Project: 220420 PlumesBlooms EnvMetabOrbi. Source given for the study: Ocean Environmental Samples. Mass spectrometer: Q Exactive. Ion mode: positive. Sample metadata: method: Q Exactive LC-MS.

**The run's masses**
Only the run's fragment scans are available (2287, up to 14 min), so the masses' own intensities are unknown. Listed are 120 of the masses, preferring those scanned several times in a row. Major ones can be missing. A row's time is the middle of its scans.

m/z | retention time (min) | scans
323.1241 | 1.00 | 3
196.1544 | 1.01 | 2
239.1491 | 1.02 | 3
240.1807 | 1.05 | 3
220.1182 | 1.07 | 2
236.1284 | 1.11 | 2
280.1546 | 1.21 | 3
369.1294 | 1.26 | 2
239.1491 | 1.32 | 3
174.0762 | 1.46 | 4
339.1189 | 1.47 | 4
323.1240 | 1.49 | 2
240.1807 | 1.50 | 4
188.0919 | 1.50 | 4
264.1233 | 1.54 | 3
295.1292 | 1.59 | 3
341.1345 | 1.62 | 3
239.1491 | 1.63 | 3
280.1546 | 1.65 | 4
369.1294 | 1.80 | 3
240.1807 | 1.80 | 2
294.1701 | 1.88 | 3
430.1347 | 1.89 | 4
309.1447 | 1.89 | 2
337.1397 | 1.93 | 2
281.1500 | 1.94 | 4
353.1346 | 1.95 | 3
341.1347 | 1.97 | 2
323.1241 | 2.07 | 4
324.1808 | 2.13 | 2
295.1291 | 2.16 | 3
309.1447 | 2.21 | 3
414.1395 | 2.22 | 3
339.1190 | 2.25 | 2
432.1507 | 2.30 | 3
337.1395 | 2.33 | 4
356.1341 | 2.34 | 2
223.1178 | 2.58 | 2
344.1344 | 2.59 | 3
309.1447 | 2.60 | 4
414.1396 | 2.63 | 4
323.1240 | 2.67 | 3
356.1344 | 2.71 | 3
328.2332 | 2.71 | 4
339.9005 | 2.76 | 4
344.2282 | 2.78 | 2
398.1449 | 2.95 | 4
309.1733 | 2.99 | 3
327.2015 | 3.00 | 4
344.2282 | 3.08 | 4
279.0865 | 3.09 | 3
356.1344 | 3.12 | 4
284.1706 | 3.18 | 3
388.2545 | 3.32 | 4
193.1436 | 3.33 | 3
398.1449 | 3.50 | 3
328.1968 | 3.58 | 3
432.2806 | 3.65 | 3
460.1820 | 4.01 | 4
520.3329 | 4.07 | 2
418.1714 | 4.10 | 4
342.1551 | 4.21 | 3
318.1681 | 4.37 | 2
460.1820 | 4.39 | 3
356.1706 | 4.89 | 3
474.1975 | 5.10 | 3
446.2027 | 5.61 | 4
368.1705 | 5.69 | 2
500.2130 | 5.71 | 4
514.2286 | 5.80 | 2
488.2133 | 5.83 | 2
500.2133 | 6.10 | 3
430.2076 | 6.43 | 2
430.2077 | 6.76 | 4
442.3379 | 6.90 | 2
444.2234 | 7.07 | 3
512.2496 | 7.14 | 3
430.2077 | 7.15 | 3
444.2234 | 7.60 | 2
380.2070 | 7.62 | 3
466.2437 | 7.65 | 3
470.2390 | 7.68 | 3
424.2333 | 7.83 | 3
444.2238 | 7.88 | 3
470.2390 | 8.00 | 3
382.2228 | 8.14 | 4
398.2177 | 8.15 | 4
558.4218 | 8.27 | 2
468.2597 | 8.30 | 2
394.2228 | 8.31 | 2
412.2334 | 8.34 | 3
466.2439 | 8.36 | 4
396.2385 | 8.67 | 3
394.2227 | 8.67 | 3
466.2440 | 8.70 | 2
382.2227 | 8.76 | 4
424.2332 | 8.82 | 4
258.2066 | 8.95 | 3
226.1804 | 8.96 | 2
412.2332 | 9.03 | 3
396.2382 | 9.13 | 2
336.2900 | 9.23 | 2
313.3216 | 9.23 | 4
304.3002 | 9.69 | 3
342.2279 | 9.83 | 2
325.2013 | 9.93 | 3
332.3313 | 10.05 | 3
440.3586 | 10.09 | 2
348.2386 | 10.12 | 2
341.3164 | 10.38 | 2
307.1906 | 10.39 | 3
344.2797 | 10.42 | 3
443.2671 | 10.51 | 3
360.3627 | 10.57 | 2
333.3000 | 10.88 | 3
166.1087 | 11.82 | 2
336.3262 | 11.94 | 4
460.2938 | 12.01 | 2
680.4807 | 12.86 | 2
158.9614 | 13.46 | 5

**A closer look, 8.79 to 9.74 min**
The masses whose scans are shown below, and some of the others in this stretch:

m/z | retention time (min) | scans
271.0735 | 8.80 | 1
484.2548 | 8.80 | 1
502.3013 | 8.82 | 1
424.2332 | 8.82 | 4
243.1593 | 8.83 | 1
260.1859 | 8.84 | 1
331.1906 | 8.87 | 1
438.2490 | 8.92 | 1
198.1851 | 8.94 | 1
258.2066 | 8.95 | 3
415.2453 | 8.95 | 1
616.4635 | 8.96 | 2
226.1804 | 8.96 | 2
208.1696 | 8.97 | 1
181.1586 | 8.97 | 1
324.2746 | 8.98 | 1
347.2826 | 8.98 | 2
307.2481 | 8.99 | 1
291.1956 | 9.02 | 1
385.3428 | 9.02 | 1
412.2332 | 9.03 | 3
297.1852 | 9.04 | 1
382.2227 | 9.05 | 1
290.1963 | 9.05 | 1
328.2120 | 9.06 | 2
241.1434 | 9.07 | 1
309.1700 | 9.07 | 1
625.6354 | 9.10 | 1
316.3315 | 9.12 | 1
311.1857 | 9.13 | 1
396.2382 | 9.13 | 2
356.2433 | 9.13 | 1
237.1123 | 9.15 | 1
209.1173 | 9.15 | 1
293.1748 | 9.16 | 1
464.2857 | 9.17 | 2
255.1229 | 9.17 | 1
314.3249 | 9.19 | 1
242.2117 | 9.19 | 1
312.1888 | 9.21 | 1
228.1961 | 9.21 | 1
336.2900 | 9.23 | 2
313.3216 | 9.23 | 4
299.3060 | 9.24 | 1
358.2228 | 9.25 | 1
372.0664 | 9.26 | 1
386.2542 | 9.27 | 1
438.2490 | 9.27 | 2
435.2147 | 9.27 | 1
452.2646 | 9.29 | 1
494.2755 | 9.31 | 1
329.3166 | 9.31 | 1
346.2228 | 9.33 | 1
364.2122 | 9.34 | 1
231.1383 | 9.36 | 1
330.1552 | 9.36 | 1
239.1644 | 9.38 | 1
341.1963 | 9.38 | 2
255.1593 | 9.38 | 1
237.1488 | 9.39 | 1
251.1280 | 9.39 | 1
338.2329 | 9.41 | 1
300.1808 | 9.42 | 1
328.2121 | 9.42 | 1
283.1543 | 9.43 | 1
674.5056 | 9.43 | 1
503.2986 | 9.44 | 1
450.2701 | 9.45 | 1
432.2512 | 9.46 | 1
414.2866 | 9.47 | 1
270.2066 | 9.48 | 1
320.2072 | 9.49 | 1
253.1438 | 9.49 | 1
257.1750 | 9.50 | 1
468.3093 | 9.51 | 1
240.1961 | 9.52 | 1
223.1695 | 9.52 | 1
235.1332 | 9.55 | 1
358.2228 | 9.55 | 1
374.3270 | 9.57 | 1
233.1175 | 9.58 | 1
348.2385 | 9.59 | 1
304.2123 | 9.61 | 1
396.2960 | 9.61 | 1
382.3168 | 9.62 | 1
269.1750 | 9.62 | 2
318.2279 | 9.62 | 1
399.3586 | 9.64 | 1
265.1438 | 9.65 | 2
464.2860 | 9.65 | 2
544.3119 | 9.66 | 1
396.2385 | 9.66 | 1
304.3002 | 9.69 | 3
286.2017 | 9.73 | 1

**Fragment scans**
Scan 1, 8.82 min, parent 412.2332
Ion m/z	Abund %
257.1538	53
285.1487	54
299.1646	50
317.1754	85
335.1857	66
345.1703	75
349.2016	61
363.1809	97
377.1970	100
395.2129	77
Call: Ion C21H34NO7+, likely [M+NH4]+ of C21H30O7; structure open.
Fragment ions: m/z 377.1970 C21H29O6+ (H2O + NH3 lost); m/z 363.1809 C20H27O6+; m/z 349.2016 C20H29O5+ (CH5NO2 lost); m/z 345.1703 C20H25O5+; m/z 335.1857 C19H27O5+ (C2H7NO2 lost); m/z 317.1754 C19H25O4+; m/z 299.1646 C19H23O3+; m/z 285.1487 C18H21O3+

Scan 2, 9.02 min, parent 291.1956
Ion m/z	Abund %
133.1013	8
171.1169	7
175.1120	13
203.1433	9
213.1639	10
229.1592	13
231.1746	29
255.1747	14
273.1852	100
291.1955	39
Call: Ion C18H27O3+, likely [M+H]+ of C18H26O3; structure open.
Fragment ions: m/z 291.1955 precursor; m/z 273.1852 C18H25O2+ (H2O lost); m/z 255.1747 C18H23O+ (2 H2O lost); m/z 231.1746 C16H23O+ (C2H4O2 lost); m/z 229.1592 C16H21O+ (C2H6O2 lost); m/z 213.1639 C16H21+ (C2H6O3 lost); m/z 203.1433 C14H19O+ (C4H8O2 lost); m/z 175.1120 C12H15O+; m/z 171.1169 C13H15+; m/z 133.1013 C10H13+

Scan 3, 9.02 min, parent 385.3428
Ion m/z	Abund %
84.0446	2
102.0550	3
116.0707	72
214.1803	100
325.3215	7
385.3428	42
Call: Ion C22H45N2O3+, likely [M+H]+ of C22H44N2O3; structure open.
Fragment ions: m/z 385.3428 precursor; m/z 325.3215 C20H41N2O+ (C2H4O2 lost); m/z 214.1803 C12H24NO2+; m/z 116.0707 C5H10NO2+

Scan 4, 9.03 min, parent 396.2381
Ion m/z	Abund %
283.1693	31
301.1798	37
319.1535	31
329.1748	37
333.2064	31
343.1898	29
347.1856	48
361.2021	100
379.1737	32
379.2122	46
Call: Ion C21H34NO6+, likely [M+NH4]+ of C21H30O6; structure open.
Fragment ions: m/z 379.2122 C21H31O6+ (NH3 lost); m/z 361.2021 C21H29O5+ (H2O + NH3 lost); m/z 347.1856 C20H27O5+; m/z 343.1898 C21H27O4+ (2 H2O + NH3 lost); m/z 333.2064 C20H29O4+ (CH5NO2 lost); m/z 329.1748 C20H25O4+; m/z 319.1535 C18H23O5+; m/z 301.1798 C19H25O3+; m/z 283.1693 C19H23O2+

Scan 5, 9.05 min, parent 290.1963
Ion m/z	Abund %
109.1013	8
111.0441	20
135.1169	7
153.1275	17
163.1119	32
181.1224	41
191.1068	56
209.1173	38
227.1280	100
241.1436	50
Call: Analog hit: 4-Oxododecanedioic acid | O=C(O)CCCCCCCC(=O)CCC(=O)O | [M+NH4]+ | delta +28.0313 | +C2H4. Ion C14H28NO5+, neutral C14H24O5. The scaffold is a hypothesis.
Fragment ions: m/z 227.1280 C12H19O4+; m/z 209.1173 C12H17O3+; m/z 191.1068 C12H15O2+; m/z 181.1224 C11H17O2+; m/z 163.1119 C11H15O+; m/z 153.1275 C10H17O+; m/z 135.1169 C10H15+; m/z 111.0441 C6H7O2+; m/z 109.1013 C8H13+

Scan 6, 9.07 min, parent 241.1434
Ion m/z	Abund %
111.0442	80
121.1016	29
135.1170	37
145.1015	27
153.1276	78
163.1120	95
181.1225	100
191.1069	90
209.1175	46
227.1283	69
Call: The ion is C13H21O4+.
Fragment ions: m/z 227.1283 C12H19O4+ (CH2 lost); m/z 209.1175 C12H17O3+ (CH4O lost); m/z 191.1069 C12H15O2+; m/z 181.1225 C11H17O2+ (C2H4O2 lost); m/z 163.1120 C11H15O+ (C2H6O3 lost); m/z 153.1276 C10H17O+ (C3H4O3 lost); m/z 145.1015 C11H13+; m/z 135.1170 C10H15+; m/z 121.1016 C9H13+; m/z 111.0442 C6H7O2+

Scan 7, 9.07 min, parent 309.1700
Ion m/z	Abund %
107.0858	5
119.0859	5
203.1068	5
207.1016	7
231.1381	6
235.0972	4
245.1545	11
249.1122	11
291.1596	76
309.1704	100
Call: Ion C17H25O5+, likely [M+H]+ of C17H24O5; structure open.
Fragment ions: m/z 309.1704 precursor; m/z 291.1596 C17H23O4+ (H2O lost); m/z 249.1122 C14H17O4+ (C3H8O lost); m/z 245.1545 C16H21O2+ (CH2O2 + H2O lost); m/z 235.0972 C13H15O4+ (C4H10O lost); m/z 231.1381 C15H19O2+ (C2H6O3 lost); m/z 207.1016 C12H15O3+; m/z 203.1068 C13H15O2+; m/z 119.0859 C9H11+; m/z 107.0858 C8H11+

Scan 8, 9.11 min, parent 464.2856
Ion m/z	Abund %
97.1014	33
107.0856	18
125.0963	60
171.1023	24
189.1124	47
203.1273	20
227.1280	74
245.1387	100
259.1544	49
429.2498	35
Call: Ion C22H42NO9+, likely [M+NH4]+ of C22H38O9; structure open.
Ranked candidates for C22H38O9 [M+NH4]+: COC(=O)CCCCCCCC(=O)OCC(O)COC(=O)CCCCCCCC(=O)O (in silico) 0.05; COC(=O)CCCCCCCC(=O)OC(CO)COC(=O)CCCCCCCC(=O)O (in silico) 0.04; COC(=O)CCCCCCCC(=O)OCC(CO)OC(=O)CCCCCCCC(=O)O (in silico) 0.04; not listed 0.87
Fragment ions: m/z 429.2498 C22H37O8+ (H2O + NH3 lost); m/z 259.1544 C13H23O5+; m/z 245.1387 C12H21O5+; m/z 227.1280 C12H19O4+; m/z 203.1273 C10H19O4+; m/z 189.1124 C9H17O4+; m/z 171.1023 C9H15O3+; m/z 125.0963 C8H13O+; m/z 107.0856 C8H11+; m/z 97.1014 C7H13+

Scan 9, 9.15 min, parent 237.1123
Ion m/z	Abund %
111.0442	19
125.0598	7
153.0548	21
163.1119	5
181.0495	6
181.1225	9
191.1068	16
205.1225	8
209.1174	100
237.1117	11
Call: The ion is C13H17O4+.
Fragment ions: m/z 237.1117 precursor; m/z 209.1174 C12H17O3+ (CO lost); m/z 191.1068 C12H15O2+ (CH2O2 lost); m/z 181.1225 C11H17O2+ (C2O2 lost); m/z 181.0495 C9H9O4+ (C4H8 lost); m/z 163.1119 C11H15O+ (C2H2O3 lost); m/z 153.0548 C8H9O3+ (C5H8O lost); m/z 125.0598 C7H9O2+; m/z 111.0442 C6H7O2+

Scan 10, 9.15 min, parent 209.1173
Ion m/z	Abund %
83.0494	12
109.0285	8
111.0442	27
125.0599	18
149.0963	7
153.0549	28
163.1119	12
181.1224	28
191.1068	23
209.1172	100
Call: The ion is C12H17O3+.
Fragment ions: m/z 209.1172 precursor; m/z 191.1068 C12H15O2+ (H2O lost); m/z 181.1224 C11H17O2+ (CO lost); m/z 163.1119 C11H15O+ (CH2O2 lost); m/z 153.0549 C8H9O3+ (C4H8 lost); m/z 149.0963 C10H13O+ (C2H4O2 lost); m/z 125.0599 C7H9O2+ (C5H8O lost); m/z 111.0442 C6H7O2+ (C6H10O lost); m/z 109.0285 C6H5O2+; m/z 83.0494 C5H7O+

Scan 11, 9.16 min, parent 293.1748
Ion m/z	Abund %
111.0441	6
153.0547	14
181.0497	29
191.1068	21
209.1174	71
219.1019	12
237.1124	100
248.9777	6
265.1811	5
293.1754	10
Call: The ion is C17H25O4+.
Fragment ions: m/z 293.1754 precursor; m/z 265.1811 C16H25O3+ (CO lost); m/z 237.1124 C13H17O4+ (C4H8 lost); m/z 219.1019 C13H15O3+ (C4H10O lost); m/z 209.1174 C12H17O3+ (C5H8O lost); m/z 191.1068 C12H15O2+; m/z 181.0497 C9H9O4+; m/z 153.0547 C8H9O3+; m/z 111.0441 C6H7O2+

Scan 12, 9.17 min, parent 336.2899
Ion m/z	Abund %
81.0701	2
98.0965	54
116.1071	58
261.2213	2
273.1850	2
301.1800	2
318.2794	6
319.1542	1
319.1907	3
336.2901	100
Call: Ion C21H38NO2+, likely [M+H]+ of C21H37NO2; structure open.
Fragment ions: m/z 336.2901 precursor; m/z 318.2794 C21H36NO+ (H2O lost); m/z 116.1071 C6H14NO+; m/z 98.0965 C6H12N+

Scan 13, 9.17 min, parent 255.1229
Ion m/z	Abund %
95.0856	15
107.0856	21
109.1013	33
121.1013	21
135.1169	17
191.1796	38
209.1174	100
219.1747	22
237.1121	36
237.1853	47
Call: Ion C13H19O5+, likely [M+H]+ of C13H18O5; structure open.
Fragment ions: m/z 237.1121 C13H17O4+ (H2O lost); m/z 209.1174 C12H17O3+ (CH2O2 lost); m/z 135.1169 C10H15+; m/z 121.1013 C9H13+; m/z 109.1013 C8H13+; m/z 107.0856 C8H11+; m/z 95.0856 C7H11+

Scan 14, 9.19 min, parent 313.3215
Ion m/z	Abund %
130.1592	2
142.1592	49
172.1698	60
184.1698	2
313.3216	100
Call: Ion C19H41N2O+, likely [M+H]+ of C19H40N2O; structure open. Class: Carboxylic acids and derivatives.
Ranked candidates for C19H40N2O [M+H]+: CCCCCCCCNCCC(=O)NCCCCCCCC (in silico) 0.10; not listed 0.90
Fragment ions: m/z 313.3216 precursor; m/z 172.1698 C10H22NO+; m/z 142.1592 C9H20N+

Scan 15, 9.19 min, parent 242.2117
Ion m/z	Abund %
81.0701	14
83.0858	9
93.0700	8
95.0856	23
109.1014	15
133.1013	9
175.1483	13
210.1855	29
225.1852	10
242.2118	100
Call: The ion is C14H28NO2+.
Fragment ions: m/z 242.2118 precursor; m/z 225.1852 C14H25O2+ (NH3 lost); m/z 210.1855 C13H24NO+ (CH4O lost); m/z 175.1483 C13H19+; m/z 133.1013 C10H13+; m/z 109.1014 C8H13+; m/z 95.0856 C7H11+; m/z 93.0700 C7H9+; m/z 83.0858 C6H11+; m/z 81.0701 C6H9+

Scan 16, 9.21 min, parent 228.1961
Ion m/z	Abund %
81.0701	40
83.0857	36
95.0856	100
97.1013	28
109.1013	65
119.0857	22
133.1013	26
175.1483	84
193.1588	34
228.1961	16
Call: The ion is C13H26NO2+.
Fragment ions: m/z 228.1961 precursor; m/z 193.1588 C13H21O+ (H2O + NH3 lost); m/z 175.1483 C13H19+ (2 H2O + NH3 lost); m/z 133.1013 C10H13+; m/z 119.0857 C9H11+; m/z 109.1013 C8H13+; m/z 97.1013 C7H13+; m/z 95.0856 C7H11+; m/z 83.0857 C6H11+; m/z 81.0701 C6H9+

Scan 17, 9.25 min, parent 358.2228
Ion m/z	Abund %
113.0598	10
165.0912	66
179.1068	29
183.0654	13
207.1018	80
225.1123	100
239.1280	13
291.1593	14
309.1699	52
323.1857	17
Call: Ion C18H32NO6+, likely [M+NH4]+ of C18H28O6; structure open.
Fragment ions: m/z 323.1857 C18H27O5+ (H2O + NH3 lost); m/z 309.1699 C17H25O5+; m/z 291.1593 C17H23O4+; m/z 239.1280 C13H19O4+; m/z 225.1123 C12H17O4+; m/z 183.0654 C9H11O4+; m/z 179.1068 C11H15O2+; m/z 165.0912 C10H13O2+; m/z 113.0598 C6H9O2+

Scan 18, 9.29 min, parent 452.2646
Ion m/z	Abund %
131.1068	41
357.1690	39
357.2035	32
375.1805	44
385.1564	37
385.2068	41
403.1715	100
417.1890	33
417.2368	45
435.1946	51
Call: Ion C24H38NO7+, likely [M+NH4]+ of C24H34O7; structure open.

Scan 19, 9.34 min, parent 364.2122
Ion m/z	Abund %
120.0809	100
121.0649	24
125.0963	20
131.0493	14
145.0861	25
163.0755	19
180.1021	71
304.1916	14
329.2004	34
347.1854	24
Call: Ion C20H30NO5+, likely [M+H]+ of C20H29NO5; structure open. Class: Carboxylic acids and derivatives.
Fragment ions: m/z 347.1854 C20H27O5+ (NH3 lost); m/z 304.1916 C18H26NO3+ (C2H4O2 lost); m/z 180.1021 C10H14NO2+; m/z 163.0755 C10H11O2+; m/z 145.0861 C7H13O3+; m/z 131.0493 C9H7O+; m/z 125.0963 C8H13O+; m/z 121.0649 C8H9O+; m/z 120.0809 C8H10N+

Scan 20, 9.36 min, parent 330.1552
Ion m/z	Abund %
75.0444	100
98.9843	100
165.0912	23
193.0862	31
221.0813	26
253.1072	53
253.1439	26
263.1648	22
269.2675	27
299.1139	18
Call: Best ion formula, uncertain: C15H24NO7+. The call may need more than this one scan.
Fragment ions: m/z 253.1439 C14H21O4+ (CH3NO3 lost); m/z 253.1072 C13H17O5+ (C2H7NO2 lost); m/z 221.0813 C12H13O4+; m/z 193.0862 C11H13O3+; m/z 165.0912 C10H13O2+; m/z 75.0444 C3H7O2+

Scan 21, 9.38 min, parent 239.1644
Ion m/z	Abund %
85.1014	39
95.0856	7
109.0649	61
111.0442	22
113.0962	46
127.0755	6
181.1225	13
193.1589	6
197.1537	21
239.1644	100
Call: The ion is C14H23O3+.
Fragment ions: m/z 239.1644 precursor; m/z 197.1537 C12H21O2+ (C2H2O lost); m/z 193.1589 C13H21O+ (CH2O2 lost); m/z 181.1225 C11H17O2+ (C3H6O lost); m/z 127.0755 C7H11O2+; m/z 113.0962 C7H13O+; m/z 111.0442 C6H7O2+; m/z 109.0649 C7H9O+; m/z 95.0856 C7H11+; m/z 85.1014 C6H13+

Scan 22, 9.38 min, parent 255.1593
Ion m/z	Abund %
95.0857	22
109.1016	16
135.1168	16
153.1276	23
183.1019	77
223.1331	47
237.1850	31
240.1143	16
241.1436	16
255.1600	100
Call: The ion is C14H23O4+.
Fragment ions: m/z 255.1600 precursor; m/z 241.1436 C13H21O4+ (CH2 lost); m/z 223.1331 C13H19O3+ (CH4O lost); m/z 183.1019 C10H15O3+ (C4H8O lost); m/z 153.1276 C10H17O+; m/z 135.1168 C10H15+; m/z 109.1016 C8H13+; m/z 95.0857 C7H11+

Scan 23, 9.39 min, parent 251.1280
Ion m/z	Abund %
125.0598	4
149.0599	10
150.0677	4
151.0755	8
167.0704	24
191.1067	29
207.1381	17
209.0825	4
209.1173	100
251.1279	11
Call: The ion is C14H19O4+.
Fragment ions: m/z 251.1279 precursor; m/z 209.1173 C12H17O3+ (C2H2O lost); m/z 207.1381 C13H19O2+ (CO2 lost); m/z 191.1067 C12H15O2+ (C2H4O2 lost); m/z 167.0704 C9H11O3+ (C5H8O lost); m/z 151.0755 C9H11O2+; m/z 149.0599 C9H9O2+; m/z 125.0598 C7H9O2+

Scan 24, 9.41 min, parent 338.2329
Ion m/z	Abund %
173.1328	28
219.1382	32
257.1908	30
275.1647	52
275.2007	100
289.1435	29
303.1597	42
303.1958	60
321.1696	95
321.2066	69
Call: Ion C19H32NO4+, likely [M+NH4]+ of C19H28O4; structure open.
Fragment ions: m/z 321.2066 C19H29O4+ (NH3 lost); m/z 303.1958 C19H27O3+ (H2O + NH3 lost); m/z 275.2007 C18H27O2+ (CH5NO2 lost); m/z 275.1647 C17H23O3+; m/z 257.1908 C18H25O+; m/z 219.1382 C14H19O2+; m/z 173.1328 C13H17+

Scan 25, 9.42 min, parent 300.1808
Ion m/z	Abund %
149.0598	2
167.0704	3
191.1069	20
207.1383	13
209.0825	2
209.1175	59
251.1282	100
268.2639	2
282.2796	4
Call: Ion C15H26NO5+, likely [M+NH4]+ of C15H22O5; structure open.
Ranked candidates for C15H22O5 [M+NH4]+: COCc1cc(OC)c(OC)cc1C(C)(C)CC(=O)O 0.14; CCCCCc1cc(C(=O)OC)c(CCC(=O)OC)o1 0.04; not listed 0.82
Fragment ions: m/z 251.1282 C14H19O4+; m/z 209.1175 C12H17O3+ (C3H9NO2 lost); m/z 207.1383 C13H19O2+ (C2H7NO3 lost); m/z 191.1069 C12H15O2+

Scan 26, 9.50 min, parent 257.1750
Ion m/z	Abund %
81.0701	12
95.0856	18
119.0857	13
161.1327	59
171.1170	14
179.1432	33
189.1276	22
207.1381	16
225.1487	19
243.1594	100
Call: The ion is C14H25O4+.
Fragment ions: m/z 243.1594 C13H23O4+ (CH2 lost); m/z 225.1487 C13H21O3+ (CH4O lost); m/z 207.1381 C13H19O2+; m/z 189.1276 C13H17O+; m/z 179.1432 C12H19O+ (C2H6O3 lost); m/z 171.1170 C13H15+; m/z 161.1327 C12H17+; m/z 119.0857 C9H11+; m/z 95.0856 C7H11+; m/z 81.0701 C6H9+

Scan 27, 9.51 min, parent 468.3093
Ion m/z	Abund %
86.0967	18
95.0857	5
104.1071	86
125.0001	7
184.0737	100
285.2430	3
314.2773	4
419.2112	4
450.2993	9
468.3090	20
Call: lysophosphatidylcholine; LPC 14:0; C22H46NO7P; [M+H]+. Branching and the place of the chain on the backbone are not determined.
Fragment ions: m/z 468.3090 precursor; m/z 450.2993 C22H45NO6P+ (H2O lost); m/z 184.0737 C5H15NO4P+; m/z 125.0001 C2H6O4P+; m/z 104.1071 C5H14NO+; m/z 95.0857 C7H11+; m/z 86.0967 C5H12N+

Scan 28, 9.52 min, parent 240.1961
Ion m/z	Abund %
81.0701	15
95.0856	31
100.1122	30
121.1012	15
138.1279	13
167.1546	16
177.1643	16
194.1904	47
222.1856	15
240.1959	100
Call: The ion is C14H26NO2+.
Fragment ions: m/z 240.1959 precursor; m/z 222.1856 C14H24NO+ (H2O lost); m/z 194.1904 C13H24N+ (CH2O2 lost); m/z 177.1643 C13H21+ (CH5NO2 lost); m/z 138.1279 C9H16N+; m/z 121.1012 C9H13+; m/z 100.1122 C6H14N+; m/z 95.0856 C7H11+; m/z 81.0701 C6H9+

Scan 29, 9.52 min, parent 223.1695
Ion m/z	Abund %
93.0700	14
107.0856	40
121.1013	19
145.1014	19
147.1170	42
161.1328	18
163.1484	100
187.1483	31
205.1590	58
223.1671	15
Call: The ion is C14H23O2+.
Fragment ions: m/z 223.1671 precursor; m/z 205.1590 C14H21O+ (H2O lost); m/z 187.1483 C14H19+ (2 H2O lost); m/z 163.1484 C12H19+ (C2H4O2 lost); m/z 161.1328 C12H17+ (C2H6O2 lost); m/z 147.1170 C11H15+ (C3H8O2 lost); m/z 145.1014 C11H13+; m/z 121.1013 C9H13+; m/z 107.0856 C8H11+; m/z 93.0700 C7H9+

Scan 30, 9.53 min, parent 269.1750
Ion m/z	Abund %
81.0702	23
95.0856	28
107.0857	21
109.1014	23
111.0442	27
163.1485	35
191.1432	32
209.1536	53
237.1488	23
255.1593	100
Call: Ion C15H25O4+, likely [M+H]+ of C15H24O4; structure open.
Fragment ions: m/z 255.1593 C14H23O4+ (CH2 lost); m/z 237.1488 C14H21O3+ (CH4O lost); m/z 209.1536 C13H21O2+ (C2H4O2 lost); m/z 191.1432 C13H19O+ (C2H6O3 lost); m/z 163.1485 C12H19+; m/z 111.0442 C6H7O2+; m/z 109.1014 C8H13+; m/z 107.0857 C8H11+; m/z 95.0856 C7H11+; m/z 81.0702 C6H9+

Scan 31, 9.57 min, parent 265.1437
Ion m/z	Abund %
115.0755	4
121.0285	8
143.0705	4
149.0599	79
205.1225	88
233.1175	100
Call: The ion is C15H21O4+.
Fragment ions: m/z 233.1175 C14H17O3+ (CH4O lost); m/z 205.1225 C13H17O2+ (C2H4O2 lost); m/z 149.0599 C9H9O2+; m/z 121.0285 C7H5O2+

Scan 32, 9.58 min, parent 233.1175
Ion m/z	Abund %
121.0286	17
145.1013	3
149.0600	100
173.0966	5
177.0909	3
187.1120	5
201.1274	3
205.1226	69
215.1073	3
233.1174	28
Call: The ion is C14H17O3+.
Fragment ions: m/z 233.1174 precursor; m/z 205.1226 C13H17O2+ (CO lost); m/z 187.1120 C13H15O+ (CH2O2 lost); m/z 173.0966 C12H13O+ (C2H4O2 lost); m/z 149.0600 C9H9O2+ (C5H8O lost); m/z 121.0286 C7H5O2+

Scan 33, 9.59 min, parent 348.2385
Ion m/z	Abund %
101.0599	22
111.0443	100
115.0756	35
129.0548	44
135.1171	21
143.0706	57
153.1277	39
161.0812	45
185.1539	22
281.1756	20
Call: The ion is C17H34NO6+. Class: Fatty Acyls.
Fragment ions: m/z 281.1756 C16H25O4+; m/z 185.1539 C11H21O2+; m/z 161.0812 C7H13O4+; m/z 153.1277 C10H17O+; m/z 143.0706 C7H11O3+; m/z 135.1171 C10H15+; m/z 129.0548 C6H9O3+; m/z 115.0756 C6H11O2+; m/z 111.0443 C6H7O2+; m/z 101.0599 C5H9O2+

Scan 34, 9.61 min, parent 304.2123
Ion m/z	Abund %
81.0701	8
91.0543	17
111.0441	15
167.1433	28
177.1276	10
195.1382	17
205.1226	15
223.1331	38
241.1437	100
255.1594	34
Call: Ion C15H30NO5+, likely [M+NH4]+ of C15H26O5; structure open.
Fragment ions: m/z 255.1594 C14H23O4+; m/z 241.1437 C13H21O4+; m/z 223.1331 C13H19O3+; m/z 205.1226 C13H17O2+; m/z 195.1382 C12H19O2+; m/z 177.1276 C12H17O+; m/z 167.1433 C11H19O+; m/z 111.0441 C6H7O2+; m/z 91.0543 C7H7+; m/z 81.0701 C6H9+

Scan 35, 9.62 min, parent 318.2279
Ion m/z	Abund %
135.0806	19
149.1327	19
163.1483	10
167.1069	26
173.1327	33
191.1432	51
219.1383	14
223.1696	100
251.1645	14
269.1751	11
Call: The ion is C16H32NO5+.
Fragment ions: m/z 269.1751 C15H25O4+; m/z 251.1645 C15H23O3+; m/z 223.1696 C14H23O2+; m/z 219.1383 C14H19O2+; m/z 191.1432 C13H19O+; m/z 173.1327 C13H17+; m/z 167.1069 C10H15O2+; m/z 163.1483 C12H19+; m/z 149.1327 C11H17+; m/z 135.0806 C9H11O+

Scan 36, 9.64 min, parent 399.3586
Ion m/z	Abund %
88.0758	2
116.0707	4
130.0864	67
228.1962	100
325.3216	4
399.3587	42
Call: Ion C23H47N2O3+, likely [M+H]+ of C23H46N2O3; structure open.
Fragment ions: m/z 399.3587 precursor; m/z 325.3216 C20H41N2O+ (C3H6O2 lost); m/z 228.1962 C13H26NO2+; m/z 130.0864 C6H12NO2+; m/z 116.0707 C5H10NO2+

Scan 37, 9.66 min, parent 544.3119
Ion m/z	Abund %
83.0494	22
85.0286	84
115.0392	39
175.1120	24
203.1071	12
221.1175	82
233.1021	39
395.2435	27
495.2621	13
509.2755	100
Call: Ion C27H46NO10+, likely [M+NH4]+ of C27H42O10; structure open.
Fragment ions: m/z 509.2755 C27H41O9+ (H2O + NH3 lost); m/z 395.2435 C22H35O6+; m/z 233.1021 C10H17O6+; m/z 221.1175 C13H17O3+; m/z 203.1071 C13H15O2+; m/z 175.1120 C12H15O+; m/z 115.0392 C5H7O3+; m/z 85.0286 C4H5O2+; m/z 83.0494 C5H7O+

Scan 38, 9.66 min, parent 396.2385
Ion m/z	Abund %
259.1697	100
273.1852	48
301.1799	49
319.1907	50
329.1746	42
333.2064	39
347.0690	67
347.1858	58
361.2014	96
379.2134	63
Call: Ion C21H34NO6+, likely [M+NH4]+ of C21H30O6; structure open.
Fragment ions: m/z 361.2014 C21H29O5+ (H2O + NH3 lost); m/z 347.1858 C20H27O5+; m/z 333.2064 C20H29O4+ (CH5NO2 lost); m/z 329.1746 C20H25O4+; m/z 319.1907 C19H27O4+ (C2H7NO2 lost); m/z 301.1799 C19H25O3+; m/z 273.1852 C18H25O2+; m/z 259.1697 C17H23O2+

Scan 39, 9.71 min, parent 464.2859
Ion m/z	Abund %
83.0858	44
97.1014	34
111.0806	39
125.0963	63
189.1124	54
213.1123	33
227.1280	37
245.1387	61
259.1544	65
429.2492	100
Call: Ion C22H42NO9+, likely [M+NH4]+ of C22H38O9; structure open.
Ranked candidates for C22H38O9 [M+NH4]+: COC(=O)CCCCCCCC(=O)OCC(O)COC(=O)CCCCCCCC(=O)O (in silico) 0.05; COC(=O)CCCCCCCC(=O)OC(CO)COC(=O)CCCCCCCC(=O)O (in silico) 0.04; COC(=O)CCCCCCCC(=O)OCC(CO)OC(=O)CCCCCCCC(=O)O (in silico) 0.04; not listed 0.87
Fragment ions: m/z 429.2492 C22H37O8+ (H2O + NH3 lost); m/z 259.1544 C13H23O5+; m/z 245.1387 C12H21O5+; m/z 227.1280 C12H19O4+; m/z 213.1123 C11H17O4+; m/z 189.1124 C9H17O4+; m/z 125.0963 C8H13O+; m/z 111.0806 C7H11O+; m/z 97.1014 C7H13+; m/z 83.0858 C6H11+

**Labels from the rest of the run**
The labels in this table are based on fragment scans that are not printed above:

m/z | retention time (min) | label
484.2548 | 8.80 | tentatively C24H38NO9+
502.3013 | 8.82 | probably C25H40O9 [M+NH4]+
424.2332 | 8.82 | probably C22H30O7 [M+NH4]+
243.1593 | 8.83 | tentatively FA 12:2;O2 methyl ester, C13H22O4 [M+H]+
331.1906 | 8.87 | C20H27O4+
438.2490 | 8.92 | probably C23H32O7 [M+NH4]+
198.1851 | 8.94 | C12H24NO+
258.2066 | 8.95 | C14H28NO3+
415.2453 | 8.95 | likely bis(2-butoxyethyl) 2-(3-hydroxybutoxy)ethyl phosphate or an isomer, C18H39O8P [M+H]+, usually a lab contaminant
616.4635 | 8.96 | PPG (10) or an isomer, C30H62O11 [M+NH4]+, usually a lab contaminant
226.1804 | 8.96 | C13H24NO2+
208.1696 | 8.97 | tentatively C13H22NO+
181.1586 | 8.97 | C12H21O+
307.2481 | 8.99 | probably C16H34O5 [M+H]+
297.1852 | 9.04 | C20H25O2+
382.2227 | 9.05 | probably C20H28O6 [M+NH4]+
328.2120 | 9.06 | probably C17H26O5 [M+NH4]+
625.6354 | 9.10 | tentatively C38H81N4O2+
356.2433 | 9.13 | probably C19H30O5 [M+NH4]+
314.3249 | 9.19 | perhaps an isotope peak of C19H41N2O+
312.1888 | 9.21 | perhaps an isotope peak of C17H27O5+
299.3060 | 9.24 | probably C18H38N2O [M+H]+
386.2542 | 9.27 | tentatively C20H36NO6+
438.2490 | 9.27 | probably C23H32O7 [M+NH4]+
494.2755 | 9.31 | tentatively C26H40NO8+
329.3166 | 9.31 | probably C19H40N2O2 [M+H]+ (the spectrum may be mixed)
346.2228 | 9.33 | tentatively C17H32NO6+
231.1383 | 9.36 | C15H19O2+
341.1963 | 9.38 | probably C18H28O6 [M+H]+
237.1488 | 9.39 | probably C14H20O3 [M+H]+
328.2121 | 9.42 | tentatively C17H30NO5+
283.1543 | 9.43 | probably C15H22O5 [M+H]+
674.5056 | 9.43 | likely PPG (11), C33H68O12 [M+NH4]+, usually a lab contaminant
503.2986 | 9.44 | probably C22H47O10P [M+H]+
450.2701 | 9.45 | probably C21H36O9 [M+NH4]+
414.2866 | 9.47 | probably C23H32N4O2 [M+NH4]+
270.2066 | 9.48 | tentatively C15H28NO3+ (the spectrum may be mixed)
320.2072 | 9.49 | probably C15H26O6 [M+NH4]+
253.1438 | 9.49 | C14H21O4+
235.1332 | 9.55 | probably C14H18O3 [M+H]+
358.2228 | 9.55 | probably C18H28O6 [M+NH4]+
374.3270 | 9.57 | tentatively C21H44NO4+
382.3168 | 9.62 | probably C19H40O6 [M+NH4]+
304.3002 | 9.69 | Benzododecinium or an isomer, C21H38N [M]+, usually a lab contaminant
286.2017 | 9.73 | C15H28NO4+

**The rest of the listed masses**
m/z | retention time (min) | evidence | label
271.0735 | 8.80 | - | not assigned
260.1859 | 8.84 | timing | probably [M+NH4]+ of the molecule that gives 243.1593 (tentatively FA 12:2;O2 methyl ester)
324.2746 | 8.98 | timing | probably [M+NH4]+ of the molecule that gives 307.2481 (C16H34O5)
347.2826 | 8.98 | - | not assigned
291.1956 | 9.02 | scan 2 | probably C18H26O3 [M+H]+
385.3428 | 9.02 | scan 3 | probably C22H44N2O3 [M+H]+
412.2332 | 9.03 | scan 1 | probably C21H30O7 [M+NH4]+
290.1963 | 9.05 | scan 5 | probably C14H24O5 [M+NH4]+
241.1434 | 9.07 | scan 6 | C13H21O4+
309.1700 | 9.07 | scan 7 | probably C17H24O5 [M+H]+
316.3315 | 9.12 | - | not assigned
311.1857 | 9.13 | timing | probably [M+H]+ of the molecule that gives 328.2120 (C17H26O5)
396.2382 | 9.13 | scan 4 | probably C21H30O6 [M+NH4]+
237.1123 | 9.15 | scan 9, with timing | probably [M+H-H2O]+ of the molecule that gives 255.1229 (C13H18O5)
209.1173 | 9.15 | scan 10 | C12H17O3+
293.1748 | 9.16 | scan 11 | C17H25O4+
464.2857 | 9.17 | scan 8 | probably C22H38O9 [M+NH4]+
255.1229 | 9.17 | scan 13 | probably C13H18O5 [M+H]+
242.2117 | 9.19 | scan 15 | C14H28NO2+
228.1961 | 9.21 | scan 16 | C13H26NO2+
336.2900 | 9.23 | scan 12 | probably C21H37NO2 [M+H]+
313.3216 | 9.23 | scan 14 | probably C19H40N2O [M+H]+
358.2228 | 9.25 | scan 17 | probably C18H28O6 [M+NH4]+
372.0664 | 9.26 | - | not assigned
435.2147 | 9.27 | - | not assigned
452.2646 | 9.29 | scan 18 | probably C24H34O7 [M+NH4]+
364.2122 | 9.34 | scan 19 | probably C20H29NO5 [M+H]+
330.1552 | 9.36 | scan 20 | tentatively C15H24NO7+
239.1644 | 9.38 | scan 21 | C14H23O3+
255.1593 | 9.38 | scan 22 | C14H23O4+
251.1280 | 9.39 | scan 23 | C14H19O4+
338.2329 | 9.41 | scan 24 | probably C19H28O4 [M+NH4]+
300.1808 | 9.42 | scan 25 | probably C15H22O5 [M+NH4]+
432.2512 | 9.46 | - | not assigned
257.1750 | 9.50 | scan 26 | C14H25O4+
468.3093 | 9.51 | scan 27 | LPC 14:0, C22H46NO7P [M+H]+
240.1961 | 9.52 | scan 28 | C14H26NO2+
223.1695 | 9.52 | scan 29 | C14H23O2+
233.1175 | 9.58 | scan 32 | C14H17O3+
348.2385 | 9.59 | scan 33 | C17H34NO6+
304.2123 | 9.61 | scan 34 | probably C15H26O5 [M+NH4]+
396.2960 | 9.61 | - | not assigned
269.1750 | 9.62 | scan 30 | probably C15H24O4 [M+H]+
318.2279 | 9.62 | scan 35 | C16H32NO5+
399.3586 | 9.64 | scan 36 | probably C23H46N2O3 [M+H]+
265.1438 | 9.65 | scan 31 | C15H21O4+
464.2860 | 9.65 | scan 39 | probably C22H38O9 [M+NH4]+
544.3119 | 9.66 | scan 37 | probably C27H42O10 [M+NH4]+
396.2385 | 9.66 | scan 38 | probably C21H30O6 [M+NH4]+

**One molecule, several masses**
- At 8.83 min, 2 masses probably come from one molecule, tentatively FA 12:2;O2 methyl ester (C13H22O4): 243.1593 [M+H]+ and 260.1859 [M+NH4]+.
- At 8.99 min, 2 masses probably come from one molecule, C16H34O5: 307.2481 [M+H]+ and 324.2746 [M+NH4]+.
- At 9.06 min, 2 masses probably come from one molecule, C17H26O5: 328.2120 [M+NH4]+ and 311.1857 [M+H]+.
- At 9.17 min, 2 masses probably come from one molecule, C13H18O5: 255.1229 [M+H]+ and 237.1123 [M+H-H2O]+.